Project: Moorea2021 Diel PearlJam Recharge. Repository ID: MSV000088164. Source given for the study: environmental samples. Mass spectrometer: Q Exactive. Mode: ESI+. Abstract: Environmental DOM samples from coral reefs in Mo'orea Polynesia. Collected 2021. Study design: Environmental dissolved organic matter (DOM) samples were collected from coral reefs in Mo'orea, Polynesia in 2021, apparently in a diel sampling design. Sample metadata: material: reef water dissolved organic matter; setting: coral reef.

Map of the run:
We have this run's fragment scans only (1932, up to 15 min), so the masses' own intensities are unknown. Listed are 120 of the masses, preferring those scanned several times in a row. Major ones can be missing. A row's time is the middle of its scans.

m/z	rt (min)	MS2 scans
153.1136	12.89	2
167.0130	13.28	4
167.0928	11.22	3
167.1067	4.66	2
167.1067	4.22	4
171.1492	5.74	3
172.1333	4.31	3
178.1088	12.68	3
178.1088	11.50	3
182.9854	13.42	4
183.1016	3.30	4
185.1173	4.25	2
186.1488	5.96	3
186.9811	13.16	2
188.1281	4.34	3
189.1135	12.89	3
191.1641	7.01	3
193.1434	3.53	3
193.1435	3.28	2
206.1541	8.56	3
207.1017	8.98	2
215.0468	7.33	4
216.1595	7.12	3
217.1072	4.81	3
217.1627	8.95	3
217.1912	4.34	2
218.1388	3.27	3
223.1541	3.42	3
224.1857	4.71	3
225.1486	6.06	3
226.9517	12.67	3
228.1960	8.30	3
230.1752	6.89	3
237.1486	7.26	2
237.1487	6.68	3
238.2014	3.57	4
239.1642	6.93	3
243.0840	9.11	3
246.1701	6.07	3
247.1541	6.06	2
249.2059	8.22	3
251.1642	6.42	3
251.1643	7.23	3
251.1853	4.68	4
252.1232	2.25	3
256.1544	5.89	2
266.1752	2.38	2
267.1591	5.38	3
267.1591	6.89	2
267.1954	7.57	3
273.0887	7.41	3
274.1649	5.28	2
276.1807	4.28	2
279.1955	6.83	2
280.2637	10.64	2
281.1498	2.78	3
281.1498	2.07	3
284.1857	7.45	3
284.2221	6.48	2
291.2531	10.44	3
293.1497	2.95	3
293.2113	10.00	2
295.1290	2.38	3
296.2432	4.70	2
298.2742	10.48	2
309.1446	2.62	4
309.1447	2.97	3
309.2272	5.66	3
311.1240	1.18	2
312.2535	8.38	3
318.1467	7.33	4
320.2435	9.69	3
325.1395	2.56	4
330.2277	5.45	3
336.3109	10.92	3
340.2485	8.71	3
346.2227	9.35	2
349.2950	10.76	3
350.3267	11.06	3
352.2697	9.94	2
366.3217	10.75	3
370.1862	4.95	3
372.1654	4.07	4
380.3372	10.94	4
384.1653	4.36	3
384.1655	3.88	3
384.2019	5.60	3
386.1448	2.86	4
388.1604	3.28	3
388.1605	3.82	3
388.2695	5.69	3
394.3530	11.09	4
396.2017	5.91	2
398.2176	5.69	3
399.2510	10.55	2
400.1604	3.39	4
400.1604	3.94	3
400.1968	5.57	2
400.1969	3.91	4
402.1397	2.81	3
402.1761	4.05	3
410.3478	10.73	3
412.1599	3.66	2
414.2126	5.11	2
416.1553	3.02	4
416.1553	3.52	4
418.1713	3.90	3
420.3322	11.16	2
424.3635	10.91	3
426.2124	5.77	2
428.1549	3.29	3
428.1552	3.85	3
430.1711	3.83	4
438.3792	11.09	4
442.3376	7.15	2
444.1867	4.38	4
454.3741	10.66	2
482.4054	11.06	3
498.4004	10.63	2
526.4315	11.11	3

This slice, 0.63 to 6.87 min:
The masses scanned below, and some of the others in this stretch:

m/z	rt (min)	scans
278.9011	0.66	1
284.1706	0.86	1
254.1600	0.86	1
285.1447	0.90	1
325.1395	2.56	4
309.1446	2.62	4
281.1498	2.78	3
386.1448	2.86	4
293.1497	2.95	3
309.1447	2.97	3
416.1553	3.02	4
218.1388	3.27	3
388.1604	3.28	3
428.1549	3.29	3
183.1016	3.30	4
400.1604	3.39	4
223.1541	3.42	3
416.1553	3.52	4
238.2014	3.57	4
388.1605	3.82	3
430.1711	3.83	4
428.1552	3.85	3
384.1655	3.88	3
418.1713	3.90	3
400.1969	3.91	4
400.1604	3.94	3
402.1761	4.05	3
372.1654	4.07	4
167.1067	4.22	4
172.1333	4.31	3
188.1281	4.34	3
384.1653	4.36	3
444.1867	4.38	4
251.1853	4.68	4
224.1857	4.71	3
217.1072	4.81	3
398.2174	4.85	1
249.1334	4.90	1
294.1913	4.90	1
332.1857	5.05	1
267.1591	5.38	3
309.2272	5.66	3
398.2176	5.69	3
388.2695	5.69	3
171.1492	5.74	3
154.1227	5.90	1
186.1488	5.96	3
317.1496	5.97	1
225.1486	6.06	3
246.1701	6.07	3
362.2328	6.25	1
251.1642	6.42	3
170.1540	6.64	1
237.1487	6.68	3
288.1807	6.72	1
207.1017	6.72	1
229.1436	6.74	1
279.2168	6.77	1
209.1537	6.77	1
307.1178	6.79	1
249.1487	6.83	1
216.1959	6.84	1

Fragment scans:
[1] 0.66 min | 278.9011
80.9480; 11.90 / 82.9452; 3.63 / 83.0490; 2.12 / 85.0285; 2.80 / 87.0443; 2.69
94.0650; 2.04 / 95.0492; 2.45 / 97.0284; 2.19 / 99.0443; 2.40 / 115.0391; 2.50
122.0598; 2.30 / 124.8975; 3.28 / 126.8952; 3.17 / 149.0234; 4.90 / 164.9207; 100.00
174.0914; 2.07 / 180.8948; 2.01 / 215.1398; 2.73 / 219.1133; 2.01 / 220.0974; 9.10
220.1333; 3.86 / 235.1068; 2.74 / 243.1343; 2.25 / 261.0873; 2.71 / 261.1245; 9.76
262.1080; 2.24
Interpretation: Likely inorganic or metal-containing ion.

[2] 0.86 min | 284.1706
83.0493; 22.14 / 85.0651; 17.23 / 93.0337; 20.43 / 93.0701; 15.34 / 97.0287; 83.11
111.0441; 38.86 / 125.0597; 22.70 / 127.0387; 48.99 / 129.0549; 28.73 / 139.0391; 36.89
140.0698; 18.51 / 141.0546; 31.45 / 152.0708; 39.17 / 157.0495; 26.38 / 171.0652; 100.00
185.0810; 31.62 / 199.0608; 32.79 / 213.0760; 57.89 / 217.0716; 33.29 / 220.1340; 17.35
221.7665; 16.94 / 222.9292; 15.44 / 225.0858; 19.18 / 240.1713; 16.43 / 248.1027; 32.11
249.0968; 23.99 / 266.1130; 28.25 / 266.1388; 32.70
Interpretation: Ion formula probably C11H26NO7+. This ion alone may not settle the call.
Peak assignments: 83.0493: C5H7O+ | 85.0651: C5H9O+ | 93.0337: C6H5O+ | 93.0701: C7H9+ | 97.0287: C5H5O2+ | 111.0441: C6H7O2+ | 125.0597: C7H9O2+ | 127.0387: C6H7O3+ | 129.0549: C6H9O3+ | 139.0391: C7H7O3+ | 140.0698: C7H10NO2+ | 141.0546: C7H9O3+ | 152.0708: C8H10NO2+ | 171.0652: C8H11O4+ | 185.0810: C9H13O4+

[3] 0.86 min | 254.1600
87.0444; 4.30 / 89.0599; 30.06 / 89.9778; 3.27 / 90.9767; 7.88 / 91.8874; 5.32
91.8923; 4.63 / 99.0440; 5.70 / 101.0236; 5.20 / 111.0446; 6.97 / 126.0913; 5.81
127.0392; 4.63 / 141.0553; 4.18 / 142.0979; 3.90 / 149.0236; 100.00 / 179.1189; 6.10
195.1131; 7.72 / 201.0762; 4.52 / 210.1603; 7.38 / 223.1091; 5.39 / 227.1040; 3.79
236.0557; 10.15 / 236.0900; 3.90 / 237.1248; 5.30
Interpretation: Ion formula probably C10H24NO6+. The call may need more than this one scan.

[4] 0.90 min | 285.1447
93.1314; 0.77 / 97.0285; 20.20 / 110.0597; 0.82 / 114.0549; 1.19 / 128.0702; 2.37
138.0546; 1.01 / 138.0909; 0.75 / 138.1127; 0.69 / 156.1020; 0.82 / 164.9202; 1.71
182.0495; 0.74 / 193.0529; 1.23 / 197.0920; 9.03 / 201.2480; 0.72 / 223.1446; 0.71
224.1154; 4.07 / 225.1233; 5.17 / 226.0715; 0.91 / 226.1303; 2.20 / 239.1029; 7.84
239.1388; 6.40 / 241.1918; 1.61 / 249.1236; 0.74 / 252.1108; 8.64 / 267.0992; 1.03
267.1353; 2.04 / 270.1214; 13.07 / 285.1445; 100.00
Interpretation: [M+H]+ of C13H20N2O5, probably Palythene, CC=CNC1=C(OC)C(=NCC(=O)O)CC(O)(CO)C1. Likely class: Carboxylic acids and derivatives.
Peak assignments: 97.0285: C5H5O2+ | 110.0597: C6H8NO+ | 114.0549: C5H8NO2+ | 128.0702: C6H10NO2+ | 138.0546: C7H8NO2+ | 156.1020: C8H14NO2+ | 197.0920: C9H13N2O3+ loss of C4H8O2 | 224.1154: C11H16N2O3+• | 225.1233: C11H17N2O3+ loss of C2H4O2 | 226.0715: C10H12NO5+ loss of C3H9N | 239.1029: C11H15N2O4+ loss of C2H6O | 239.1388: C12H19N2O3+ loss of CH2O2 | 252.1108: C12H16N2O4+• | 270.1214: C12H18N2O5+• | 285.1445: C13H21N2O5+ (precursor)
Ranked candidates for C13H20N2O5 [M+H]+: Palythene, CC=CNC1=C(OC)C(=NCC(=O)O)CC(O)(CO)C1: 72% | none of these: 28%

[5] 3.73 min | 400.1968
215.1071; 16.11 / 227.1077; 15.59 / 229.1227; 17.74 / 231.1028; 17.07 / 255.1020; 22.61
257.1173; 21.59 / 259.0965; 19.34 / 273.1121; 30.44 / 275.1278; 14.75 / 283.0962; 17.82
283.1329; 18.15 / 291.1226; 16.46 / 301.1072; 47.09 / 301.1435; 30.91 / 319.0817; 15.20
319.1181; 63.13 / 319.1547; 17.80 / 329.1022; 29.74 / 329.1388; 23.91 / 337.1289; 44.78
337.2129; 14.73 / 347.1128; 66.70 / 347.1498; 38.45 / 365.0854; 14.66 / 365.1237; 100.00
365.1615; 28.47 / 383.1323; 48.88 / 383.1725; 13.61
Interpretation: Likely formula C19H26O8 ([M+NH4]+, ion C19H30NO8+).
Peak assignments: 215.1071: C14H15O2+ | 255.1020: C16H15O3+ | 257.1173: C16H17O3+ | 273.1121: C16H17O4+ | 275.1278: C16H19O4+ | 283.0962: C17H15O4+ | 283.1329: C18H19O3+ | 291.1226: C16H19O5+ | 301.1072: C17H17O5+ | 301.1435: C18H21O4+ | 319.1181: C17H19O6+ | 319.1547: C18H23O5+ | 329.1388: C19H21O5+ | 337.1289: C17H21O7+ | 347.1498: C19H23O6+ loss of 2 H2O + NH3

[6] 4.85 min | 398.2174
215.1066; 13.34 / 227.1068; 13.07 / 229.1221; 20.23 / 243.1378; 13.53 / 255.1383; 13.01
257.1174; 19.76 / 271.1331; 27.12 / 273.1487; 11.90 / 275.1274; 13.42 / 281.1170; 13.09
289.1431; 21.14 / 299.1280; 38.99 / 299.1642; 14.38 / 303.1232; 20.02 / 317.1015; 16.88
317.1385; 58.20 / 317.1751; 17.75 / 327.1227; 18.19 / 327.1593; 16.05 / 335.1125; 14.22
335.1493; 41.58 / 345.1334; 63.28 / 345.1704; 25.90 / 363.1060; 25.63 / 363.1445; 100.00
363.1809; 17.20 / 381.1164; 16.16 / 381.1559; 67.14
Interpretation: Likely formula C20H28O7 ([M+NH4]+, ion C20H32NO7+).

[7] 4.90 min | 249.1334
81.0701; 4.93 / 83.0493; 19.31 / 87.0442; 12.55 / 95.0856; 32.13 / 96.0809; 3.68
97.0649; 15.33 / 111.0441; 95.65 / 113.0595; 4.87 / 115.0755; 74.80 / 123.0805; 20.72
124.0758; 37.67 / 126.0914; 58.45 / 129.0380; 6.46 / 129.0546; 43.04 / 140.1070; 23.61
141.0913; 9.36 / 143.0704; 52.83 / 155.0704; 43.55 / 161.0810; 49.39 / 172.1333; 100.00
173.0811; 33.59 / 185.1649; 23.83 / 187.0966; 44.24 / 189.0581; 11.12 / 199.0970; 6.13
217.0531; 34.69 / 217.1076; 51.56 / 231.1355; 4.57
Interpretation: Likely formula C11H20O6 ([M+H]+, ion C11H21O6+).
Peak assignments: 81.0701: C6H9+ | 83.0493: C5H7O+ | 87.0442: C4H7O2+ | 95.0856: C7H11+ | 97.0649: C6H9O+ | 111.0441: C6H7O2+ | 113.0595: C6H9O2+ | 115.0755: C6H11O2+ | 123.0805: C8H11O+ | 129.0546: C6H9O3+ | 141.0913: C8H13O2+ | 143.0704: C7H11O3+ | 155.0704: C8H11O3+ | 161.0810: C7H13O4+ loss of C4H8O2 | 173.0811: C8H13O4+ loss of C3H8O2 | 187.0966: C9H15O4+ loss of C2H6O2 | 199.0970: C10H15O4+ | 217.1076: C10H17O5+ loss of CH4O
Ranked candidates for C11H20O6 [M+H]+: 6-O-[2-(2-hydroxyethoxy)ethyl] 1-O-methyl hexanedioate, COC(=O)CCCCC(=O)OCCOCCO (in silico): 13% | O=C(O)CCCCCC(=O)OCCOCCO (in silico): 4% | none of these: 83%

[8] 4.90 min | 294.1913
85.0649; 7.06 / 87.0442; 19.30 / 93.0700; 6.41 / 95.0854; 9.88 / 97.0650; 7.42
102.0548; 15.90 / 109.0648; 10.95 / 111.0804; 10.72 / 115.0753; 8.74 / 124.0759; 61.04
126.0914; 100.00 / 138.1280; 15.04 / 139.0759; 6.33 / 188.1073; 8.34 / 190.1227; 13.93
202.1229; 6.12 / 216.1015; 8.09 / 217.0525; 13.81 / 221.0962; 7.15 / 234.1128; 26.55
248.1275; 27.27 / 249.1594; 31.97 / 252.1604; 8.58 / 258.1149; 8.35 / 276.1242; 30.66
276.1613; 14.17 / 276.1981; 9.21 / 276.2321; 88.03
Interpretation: Ion formula probably C13H28NO6+. A better scan would help confirm this.
Peak assignments: 85.0649: C5H9O+ | 87.0442: C4H7O2+ | 93.0700: C7H9+ | 95.0854: C7H11+ | 97.0650: C6H9O+ | 109.0648: C7H9O+ | 111.0804: C7H11O+ | 115.0753: C6H11O2+ | 139.0759: C8H11O2+ | 190.1227: C12H16NO+

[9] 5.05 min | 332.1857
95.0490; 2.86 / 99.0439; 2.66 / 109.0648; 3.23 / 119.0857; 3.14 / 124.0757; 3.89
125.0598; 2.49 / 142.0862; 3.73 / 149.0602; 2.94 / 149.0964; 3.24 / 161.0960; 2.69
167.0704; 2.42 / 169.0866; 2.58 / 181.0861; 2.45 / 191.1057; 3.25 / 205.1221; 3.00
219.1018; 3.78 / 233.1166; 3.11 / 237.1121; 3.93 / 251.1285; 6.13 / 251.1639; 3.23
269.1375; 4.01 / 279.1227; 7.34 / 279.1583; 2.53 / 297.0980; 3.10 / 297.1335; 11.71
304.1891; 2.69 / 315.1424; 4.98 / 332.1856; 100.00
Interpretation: Ion formula probably C19H26NO4+.
Peak assignments: 95.0490: C6H7O+ | 99.0439: C5H7O2+ | 109.0648: C7H9O+ | 119.0857: C9H11+ | 124.0757: C7H10NO+ | 125.0598: C7H9O2+ | 142.0862: C7H12NO2+ | 149.0602: C9H9O2+ | 149.0964: C10H13O+ | 161.0960: C11H13O+ | 167.0704: C9H11O3+ | 169.0866: C9H13O3+ | 181.0861: C10H13O3+ | 205.1221: C13H17O2+ | 219.1018: C13H15O3+ | 233.1166: C14H17O3+ loss of C5H9NO | 237.1121: C13H17O4+ loss of C6H9N | 251.1285: C14H19O4+ loss of C5H7N | 251.1639: C15H23O3+ loss of C4H3NO | 332.1856: C19H26NO4+ (precursor)

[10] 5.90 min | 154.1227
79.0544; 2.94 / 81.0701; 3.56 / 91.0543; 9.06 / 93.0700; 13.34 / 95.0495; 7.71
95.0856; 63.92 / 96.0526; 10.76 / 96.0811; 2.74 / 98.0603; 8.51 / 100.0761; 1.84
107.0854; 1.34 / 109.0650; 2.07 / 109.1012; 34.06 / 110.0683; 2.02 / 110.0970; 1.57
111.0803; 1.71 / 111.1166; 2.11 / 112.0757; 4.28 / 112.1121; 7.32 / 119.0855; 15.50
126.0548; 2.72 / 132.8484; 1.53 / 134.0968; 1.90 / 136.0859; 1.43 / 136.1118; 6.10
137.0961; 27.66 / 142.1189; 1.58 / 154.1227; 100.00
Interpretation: Composition C9H16NO+; not identified further.
Peak assignments: 79.0544: C6H7+ loss of C3H9NO | 81.0701: C6H9+ loss of C3H7NO | 91.0543: C7H7+ | 93.0700: C7H9+ loss of C2H7NO | 95.0495: C6H7O+ loss of C3H9N | 95.0856: C7H11+ loss of C2H5NO | 96.0811: C6H10N+ loss of C3H6O | 98.0603: C5H8NO+ loss of C4H8 | 109.1012: C8H13+ loss of CH3NO | 112.0757: C6H10NO+ loss of C3H6 | 112.1121: C7H14N+ loss of C2H2O | 119.0855: C9H11+ loss of H2O + NH3 | 136.1118: C9H14N+ loss of H2O | 137.0961: C9H13O+ loss of NH3 | 154.1227: C9H16NO+ (precursor)

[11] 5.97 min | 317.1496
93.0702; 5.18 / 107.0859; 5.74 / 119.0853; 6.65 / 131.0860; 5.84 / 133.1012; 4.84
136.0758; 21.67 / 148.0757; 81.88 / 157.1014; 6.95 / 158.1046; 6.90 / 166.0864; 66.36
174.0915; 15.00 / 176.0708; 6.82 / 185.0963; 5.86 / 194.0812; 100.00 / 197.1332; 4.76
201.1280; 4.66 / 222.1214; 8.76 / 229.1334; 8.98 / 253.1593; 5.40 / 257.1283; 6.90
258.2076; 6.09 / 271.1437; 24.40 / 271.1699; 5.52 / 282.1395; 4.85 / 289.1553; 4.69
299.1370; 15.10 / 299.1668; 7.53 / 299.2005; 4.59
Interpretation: Composition C17H21N2O4+; not identified further.
Peak assignments: 93.0702: C7H9+ | 107.0859: C8H11+ | 119.0853: C9H11+ | 131.0860: C10H11+ | 133.1012: C10H13+ | 136.0758: C8H10NO+ | 148.0757: C9H10NO+ | 157.1014: C12H13+ | 166.0864: C9H12NO2+ | 174.0915: C11H12NO+ | 176.0708: C10H10NO2+ | 185.0963: C13H13O+ | 194.0812: C10H12NO3+ | 197.1332: C15H17+ | 201.1280: C14H17O+ | 229.1334: C14H17N2O+ loss of C3H4O3 | 257.1283: C15H17N2O2+ loss of C2H4O2 | 271.1437: C16H19N2O2+ loss of CH2O2 | 289.1553: C16H21N2O3+ loss of CO

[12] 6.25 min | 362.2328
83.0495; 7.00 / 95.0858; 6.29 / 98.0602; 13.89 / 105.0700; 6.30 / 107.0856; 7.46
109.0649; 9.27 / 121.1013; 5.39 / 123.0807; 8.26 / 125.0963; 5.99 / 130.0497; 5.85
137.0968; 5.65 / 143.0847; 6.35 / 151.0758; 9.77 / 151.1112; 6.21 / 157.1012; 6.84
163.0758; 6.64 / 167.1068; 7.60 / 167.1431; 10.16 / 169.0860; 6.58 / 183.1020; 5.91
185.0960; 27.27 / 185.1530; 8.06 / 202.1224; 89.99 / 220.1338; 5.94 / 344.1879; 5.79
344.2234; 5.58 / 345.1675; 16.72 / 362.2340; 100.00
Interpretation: Likely formula C21H31NO4 ([M+H]+, ion C21H32NO4+).
Peak assignments: 83.0495: C5H7O+ | 95.0858: C7H11+ | 98.0602: C5H8NO+ | 105.0700: C8H9+ | 107.0856: C8H11+ | 109.0649: C7H9O+ | 121.1013: C9H13+ | 123.0807: C8H11O+ | 125.0963: C8H13O+ | 130.0497: C5H8NO3+ | 137.0968: C9H13O+ | 143.0847: C11H11+ | 151.0758: C9H11O2+ | 151.1112: C10H15O+ | 157.1012: C12H13+ | 163.0758: C10H11O2+ | 167.1068: C10H15O2+ | 167.1431: C11H19O+ | 169.0860: C9H13O3+ | 183.1020: C10H15O3+ | 185.0960: C13H13O+ | 185.1530: C11H21O2+ | 202.1224: C13H16NO+ | 220.1338: C13H18NO2+ | 344.2234: C21H30NO3+ loss of H2O | 362.2340: C21H32NO4+ (precursor)

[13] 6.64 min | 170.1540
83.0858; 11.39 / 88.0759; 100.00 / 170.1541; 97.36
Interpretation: Likely formula C10H19NO ([M+H]+, ion C10H20NO+).
Peak assignments: 83.0858: C6H11+ loss of C4H9NO | 88.0759: C4H10NO+ loss of C6H10 | 170.1541: C10H20NO+ (precursor)
Ranked candidates for C10H19NO [M+H]+: N-cyclohexyl-2-methylpropanamide, CC(C)C(=O)NC1CCCCC1: 8% | N-cyclohexylbutanamide, CCCC(=O)NC1CCCCC1: 6% | none of these: 86%

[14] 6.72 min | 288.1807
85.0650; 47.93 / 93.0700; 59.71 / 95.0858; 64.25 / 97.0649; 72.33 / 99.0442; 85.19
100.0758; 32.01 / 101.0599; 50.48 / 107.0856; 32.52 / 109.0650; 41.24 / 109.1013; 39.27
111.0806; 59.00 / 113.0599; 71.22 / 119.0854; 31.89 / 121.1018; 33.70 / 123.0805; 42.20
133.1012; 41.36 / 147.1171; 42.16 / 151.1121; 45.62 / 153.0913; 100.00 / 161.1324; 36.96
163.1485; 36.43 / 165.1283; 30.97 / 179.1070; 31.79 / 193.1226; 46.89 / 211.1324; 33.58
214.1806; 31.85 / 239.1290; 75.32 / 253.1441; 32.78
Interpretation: Composition C14H26NO5+; not identified further.
Peak assignments: 85.0650: C5H9O+ | 93.0700: C7H9+ | 95.0858: C7H11+ | 97.0649: C6H9O+ | 99.0442: C5H7O2+ | 101.0599: C5H9O2+ | 107.0856: C8H11+ | 109.0650: C7H9O+ | 109.1013: C8H13+ | 111.0806: C7H11O+ | 113.0599: C6H9O2+ | 119.0854: C9H11+ | 121.1018: C9H13+ | 123.0805: C8H11O+ | 133.1012: C10H13+ | 147.1171: C11H15+ | 151.1121: C10H15O+ | 153.0913: C9H13O2+ | 161.1324: C12H17+ | 163.1485: C12H19+ | 165.1283: C11H17O+ | 179.1070: C11H15O2+ | 193.1226: C12H17O2+ | 211.1324: C12H19O3+ loss of C2H7NO2 | 214.1806: C12H24NO2+ loss of C2H2O3 | 239.1290: C13H19O4+ | 253.1441: C14H21O4+ loss of H2O + NH3

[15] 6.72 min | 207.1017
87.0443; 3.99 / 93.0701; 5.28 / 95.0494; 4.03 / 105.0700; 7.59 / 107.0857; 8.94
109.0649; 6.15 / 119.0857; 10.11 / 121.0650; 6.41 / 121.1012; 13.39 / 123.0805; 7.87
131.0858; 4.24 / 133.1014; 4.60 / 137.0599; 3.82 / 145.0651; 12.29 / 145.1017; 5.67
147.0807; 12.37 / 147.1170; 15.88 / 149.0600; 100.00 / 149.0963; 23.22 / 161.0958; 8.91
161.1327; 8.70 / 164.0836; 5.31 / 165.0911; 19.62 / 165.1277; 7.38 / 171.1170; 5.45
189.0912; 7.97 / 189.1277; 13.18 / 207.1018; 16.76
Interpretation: Composition C12H15O3+; not identified further.
Peak assignments: 93.0701: C7H9+ | 95.0494: C6H7O+ | 105.0700: C8H9+ | 107.0857: C8H11+ | 109.0649: C7H9O+ loss of C5H6O2 | 119.0857: C9H11+ loss of C3H4O3 | 121.0650: C8H9O+ loss of C4H6O2 | 121.1012: C9H13+ loss of C3H2O3 | 123.0805: C8H11O+ loss of C4H4O2 | 131.0858: C10H11+ loss of C2H4O3 | 133.1014: C10H13+ loss of C2H2O3 | 145.0651: C10H9O+ loss of C2H6O2 | 145.1017: C11H13+ loss of CH2O3 | 147.0807: C10H11O+ loss of C2H4O2 | 149.0600: C9H9O2+ loss of C3H6O | 149.0963: C10H13O+ loss of C2H2O2 | 161.0958: C11H13O+ loss of CH2O2 | 165.0911: C10H13O2+ loss of C2H2O | 189.0912: C12H13O2+ loss of H2O | 207.1018: C12H15O3+ (precursor)

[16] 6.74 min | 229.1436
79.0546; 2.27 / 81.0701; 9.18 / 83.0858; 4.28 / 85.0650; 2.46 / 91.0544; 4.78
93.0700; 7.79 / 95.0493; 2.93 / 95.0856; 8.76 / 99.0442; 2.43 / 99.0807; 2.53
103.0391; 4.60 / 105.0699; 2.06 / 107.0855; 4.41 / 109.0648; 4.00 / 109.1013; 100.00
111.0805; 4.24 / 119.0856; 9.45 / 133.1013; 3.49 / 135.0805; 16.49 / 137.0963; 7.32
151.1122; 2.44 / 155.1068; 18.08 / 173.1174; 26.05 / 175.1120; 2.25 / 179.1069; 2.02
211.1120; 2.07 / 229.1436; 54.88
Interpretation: Likely formula C12H20O4 ([M+H]+, ion C12H21O4+).
Peak assignments: 81.0701: C6H9+ | 83.0858: C6H11+ | 91.0544: C7H7+ | 93.0700: C7H9+ | 95.0856: C7H11+ | 103.0391: C4H7O3+ | 107.0855: C8H11+ | 109.0648: C7H9O+ | 109.1013: C8H13+ | 111.0805: C7H11O+ | 119.0856: C9H11+ | 135.0805: C9H11O+ | 137.0963: C9H13O+ loss of C3H8O3 | 155.1068: C9H15O2+ loss of C3H6O2 | 173.1174: C9H17O3+ loss of C3H4O | 229.1436: C12H21O4+ (precursor)

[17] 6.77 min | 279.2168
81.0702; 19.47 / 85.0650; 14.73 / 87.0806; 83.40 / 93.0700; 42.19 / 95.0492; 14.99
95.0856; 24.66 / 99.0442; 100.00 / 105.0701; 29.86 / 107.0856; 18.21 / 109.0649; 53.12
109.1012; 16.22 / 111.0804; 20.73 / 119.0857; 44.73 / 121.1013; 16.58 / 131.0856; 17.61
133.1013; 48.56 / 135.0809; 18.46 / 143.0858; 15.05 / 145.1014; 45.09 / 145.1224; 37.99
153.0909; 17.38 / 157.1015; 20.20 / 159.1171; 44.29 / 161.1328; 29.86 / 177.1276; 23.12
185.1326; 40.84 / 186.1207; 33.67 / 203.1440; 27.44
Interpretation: Likely formula C14H30O5 ([M+H]+, ion C14H31O5+).
Peak assignments: 81.0702: C6H9+ | 85.0650: C5H9O+ | 87.0806: C5H11O+ | 93.0700: C7H9+ | 95.0492: C6H7O+ | 95.0856: C7H11+ | 99.0442: C5H7O2+ | 105.0701: C8H9+ | 107.0856: C8H11+ | 109.0649: C7H9O+ | 109.1012: C8H13+ | 111.0804: C7H11O+ | 119.0857: C9H11+ | 121.1013: C9H13+ | 131.0856: C10H11+ | 133.1013: C10H13+ | 135.0809: C9H11O+ | 145.1014: C11H13+ | 145.1224: C8H17O2+ | 153.0909: C9H13O2+ | 161.1328: C12H17+ | 177.1276: C12H17O+
Ranked candidates for C14H30O5 [M+H]+: CCOCC(C)OCC(C)OCC(C)OCC(C)O: 12% | 2-[2-[2-(2-ethoxypropoxy)propoxy]propoxy]propan-1-ol, CCOC(C)COC(C)COC(C)COC(C)CO: 10% | none of these: 78%

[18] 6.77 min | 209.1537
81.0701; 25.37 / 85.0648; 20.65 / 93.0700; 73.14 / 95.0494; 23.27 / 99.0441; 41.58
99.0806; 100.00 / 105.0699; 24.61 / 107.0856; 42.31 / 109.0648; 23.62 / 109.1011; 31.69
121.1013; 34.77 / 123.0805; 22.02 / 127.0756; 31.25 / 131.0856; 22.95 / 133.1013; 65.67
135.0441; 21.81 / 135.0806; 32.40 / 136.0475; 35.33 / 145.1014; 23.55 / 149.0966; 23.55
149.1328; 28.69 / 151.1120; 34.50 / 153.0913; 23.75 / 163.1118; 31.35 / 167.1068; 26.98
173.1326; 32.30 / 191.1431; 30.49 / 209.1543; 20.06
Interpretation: Likely formula C13H20O2 ([M+H]+, ion C13H21O2+).
Peak assignments: 81.0701: C6H9+ | 85.0648: C5H9O+ | 93.0700: C7H9+ | 95.0494: C6H7O+ | 99.0441: C5H7O2+ | 99.0806: C6H11O+ | 105.0699: C8H9+ | 107.0856: C8H11+ | 109.0648: C7H9O+ | 109.1011: C8H13+ | 121.1013: C9H13+ loss of C4H8O2 | 123.0805: C8H11O+ loss of C5H10O | 127.0756: C7H11O2+ loss of C6H10 | 131.0856: C10H11+ | 133.1013: C10H13+ loss of C3H8O2 | 135.0806: C9H11O+ loss of C4H10O | 145.1014: C11H13+ | 149.0966: C10H13O+ loss of C3H8O | 149.1328: C11H17+ loss of C2H4O2 | 151.1120: C10H15O+ loss of C3H6O | 153.0913: C9H13O2+ loss of C4H8 | 163.1118: C11H15O+ loss of C2H6O | 167.1068: C10H15O2+ loss of C3H6 | 173.1326: C13H17+ loss of 2 H2O | 191.1431: C13H19O+ loss of H2O | 209.1543: C13H21O2+ (precursor)

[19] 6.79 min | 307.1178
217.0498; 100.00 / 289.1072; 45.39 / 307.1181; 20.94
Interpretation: Likely formula C16H18O6 ([M+H]+, ion C16H19O6+).
Peak assignments: 217.0498: C12H9O4+ loss of C4H10O2 | 289.1072: C16H17O5+ loss of H2O | 307.1181: C16H19O6+ (precursor)

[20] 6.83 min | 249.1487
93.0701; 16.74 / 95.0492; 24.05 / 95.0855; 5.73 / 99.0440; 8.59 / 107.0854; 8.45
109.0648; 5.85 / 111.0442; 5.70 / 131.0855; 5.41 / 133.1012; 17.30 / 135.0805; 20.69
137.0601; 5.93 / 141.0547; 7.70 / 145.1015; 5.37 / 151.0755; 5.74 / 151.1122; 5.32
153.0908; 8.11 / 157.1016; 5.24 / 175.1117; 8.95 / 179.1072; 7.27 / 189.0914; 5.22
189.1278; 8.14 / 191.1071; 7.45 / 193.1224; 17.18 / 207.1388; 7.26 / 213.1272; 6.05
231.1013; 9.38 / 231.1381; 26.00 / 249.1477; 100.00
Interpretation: Composition C15H21O3+; not identified further.
Peak assignments: 93.0701: C7H9+ | 95.0492: C6H7O+ | 95.0855: C7H11+ | 99.0440: C5H7O2+ | 107.0854: C8H11+ | 109.0648: C7H9O+ | 111.0442: C6H7O2+ | 131.0855: C10H11+ | 133.1012: C10H13+ | 135.0805: C9H11O+ | 137.0601: C8H9O2+ | 141.0547: C7H9O3+ | 145.1015: C11H13+ | 151.0755: C9H11O2+ loss of C6H10O | 151.1122: C10H15O+ loss of C5H6O2 | 153.0908: C9H13O2+ loss of C6H8O | 157.1016: C12H13+ loss of C3H8O3 | 175.1117: C12H15O+ loss of C3H6O2 | 179.1072: C11H15O2+ loss of C4H6O | 189.0914: C12H13O2+ loss of C3H8O | 189.1278: C13H17O+ loss of C2H4O2 | 191.1071: C12H15O2+ loss of C3H6O | 193.1224: C12H17O2+ loss of C3H4O | 207.1388: C13H19O2+ loss of C2H2O | 213.1272: C15H17O+ loss of 2 H2O | 231.1381: C15H19O2+ loss of H2O | 249.1477: C15H21O3+ (precursor)

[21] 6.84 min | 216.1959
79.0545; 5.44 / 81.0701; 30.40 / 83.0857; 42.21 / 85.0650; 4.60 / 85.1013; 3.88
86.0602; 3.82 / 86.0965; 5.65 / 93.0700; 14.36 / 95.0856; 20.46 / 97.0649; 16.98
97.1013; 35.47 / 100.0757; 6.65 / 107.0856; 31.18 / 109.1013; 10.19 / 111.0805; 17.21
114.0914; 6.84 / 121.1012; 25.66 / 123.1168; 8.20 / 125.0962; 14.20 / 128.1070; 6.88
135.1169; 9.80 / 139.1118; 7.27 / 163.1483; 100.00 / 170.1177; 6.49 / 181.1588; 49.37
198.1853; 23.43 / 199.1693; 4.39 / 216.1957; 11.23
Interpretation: Composition C12H26NO2+; not identified further.
Peak assignments: 79.0545: C6H7+ | 81.0701: C6H9+ | 83.0857: C6H11+ | 85.0650: C5H9O+ | 86.0965: C5H12N+ | 93.0700: C7H9+ | 95.0856: C7H11+ | 97.0649: C6H9O+ | 97.1013: C7H13+ | 100.0757: C5H10NO+ | 107.0856: C8H11+ | 109.1013: C8H13+ | 111.0805: C7H11O+ | 114.0914: C6H12NO+ | 121.1012: C9H13+ | 123.1168: C9H15+ | 128.1070: C7H14NO+ loss of C5H12O | 135.1169: C10H15+ | 139.1118: C9H15O+ | 163.1483: C12H19+ loss of 2 H2O + NH3 | 181.1588: C12H21O+ loss of H2O + NH3 | 198.1853: C12H24NO+ loss of H2O | 199.1693: C12H23O2+ loss of NH3 | 216.1957: C12H26NO2+ (precursor)

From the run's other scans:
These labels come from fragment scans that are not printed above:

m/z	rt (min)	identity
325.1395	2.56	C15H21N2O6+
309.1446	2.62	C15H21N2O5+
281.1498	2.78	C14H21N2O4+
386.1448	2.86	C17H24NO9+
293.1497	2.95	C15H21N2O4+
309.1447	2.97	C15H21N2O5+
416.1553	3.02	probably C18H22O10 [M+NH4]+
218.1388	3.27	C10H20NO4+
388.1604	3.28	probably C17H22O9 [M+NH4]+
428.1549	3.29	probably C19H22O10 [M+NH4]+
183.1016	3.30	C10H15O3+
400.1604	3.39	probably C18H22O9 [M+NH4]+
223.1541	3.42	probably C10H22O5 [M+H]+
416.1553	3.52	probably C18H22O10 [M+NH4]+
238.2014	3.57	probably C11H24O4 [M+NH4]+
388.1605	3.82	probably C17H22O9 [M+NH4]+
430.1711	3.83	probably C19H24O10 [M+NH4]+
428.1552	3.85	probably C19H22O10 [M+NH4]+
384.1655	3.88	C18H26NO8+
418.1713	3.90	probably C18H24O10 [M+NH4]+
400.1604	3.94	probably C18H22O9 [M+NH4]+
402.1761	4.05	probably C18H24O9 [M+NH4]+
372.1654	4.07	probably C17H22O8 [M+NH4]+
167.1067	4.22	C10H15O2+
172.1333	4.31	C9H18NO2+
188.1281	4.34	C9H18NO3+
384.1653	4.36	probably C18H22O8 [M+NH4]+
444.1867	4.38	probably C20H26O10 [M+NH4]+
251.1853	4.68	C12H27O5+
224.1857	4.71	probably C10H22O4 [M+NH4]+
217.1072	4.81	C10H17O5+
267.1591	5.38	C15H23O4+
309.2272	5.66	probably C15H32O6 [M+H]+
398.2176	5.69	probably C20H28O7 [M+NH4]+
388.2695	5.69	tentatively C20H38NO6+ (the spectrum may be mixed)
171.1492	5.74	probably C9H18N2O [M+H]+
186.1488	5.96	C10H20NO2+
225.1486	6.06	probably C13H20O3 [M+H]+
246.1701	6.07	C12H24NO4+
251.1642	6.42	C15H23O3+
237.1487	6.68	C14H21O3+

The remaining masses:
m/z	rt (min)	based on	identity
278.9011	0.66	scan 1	probably an inorganic or metal-containing ion
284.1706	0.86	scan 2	tentatively C11H26NO7+
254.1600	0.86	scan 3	tentatively C10H24NO6+
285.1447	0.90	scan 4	likely Palythene, C13H20N2O5 [M+H]+
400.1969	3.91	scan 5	probably C19H26O8 [M+NH4]+
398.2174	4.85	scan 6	probably C20H28O7 [M+NH4]+
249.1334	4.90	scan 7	probably C11H20O6 [M+H]+
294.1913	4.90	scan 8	tentatively C13H28NO6+
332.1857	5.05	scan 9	tentatively C19H26NO4+
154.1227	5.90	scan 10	C9H16NO+
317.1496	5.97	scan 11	C17H21N2O4+
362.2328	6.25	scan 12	probably C21H31NO4 [M+H]+
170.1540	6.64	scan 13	probably C10H19NO [M+H]+
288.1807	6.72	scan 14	C14H26NO5+
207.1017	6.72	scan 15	C12H15O3+
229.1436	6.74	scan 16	probably C12H20O4 [M+H]+
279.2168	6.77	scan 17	probably C14H30O5 [M+H]+
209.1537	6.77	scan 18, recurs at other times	probably C13H20O2 [M+H]+ (perhaps background, or a peak's tail)
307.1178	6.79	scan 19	probably C16H18O6 [M+H]+
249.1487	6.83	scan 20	C15H21O3+
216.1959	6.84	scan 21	C12H26NO2+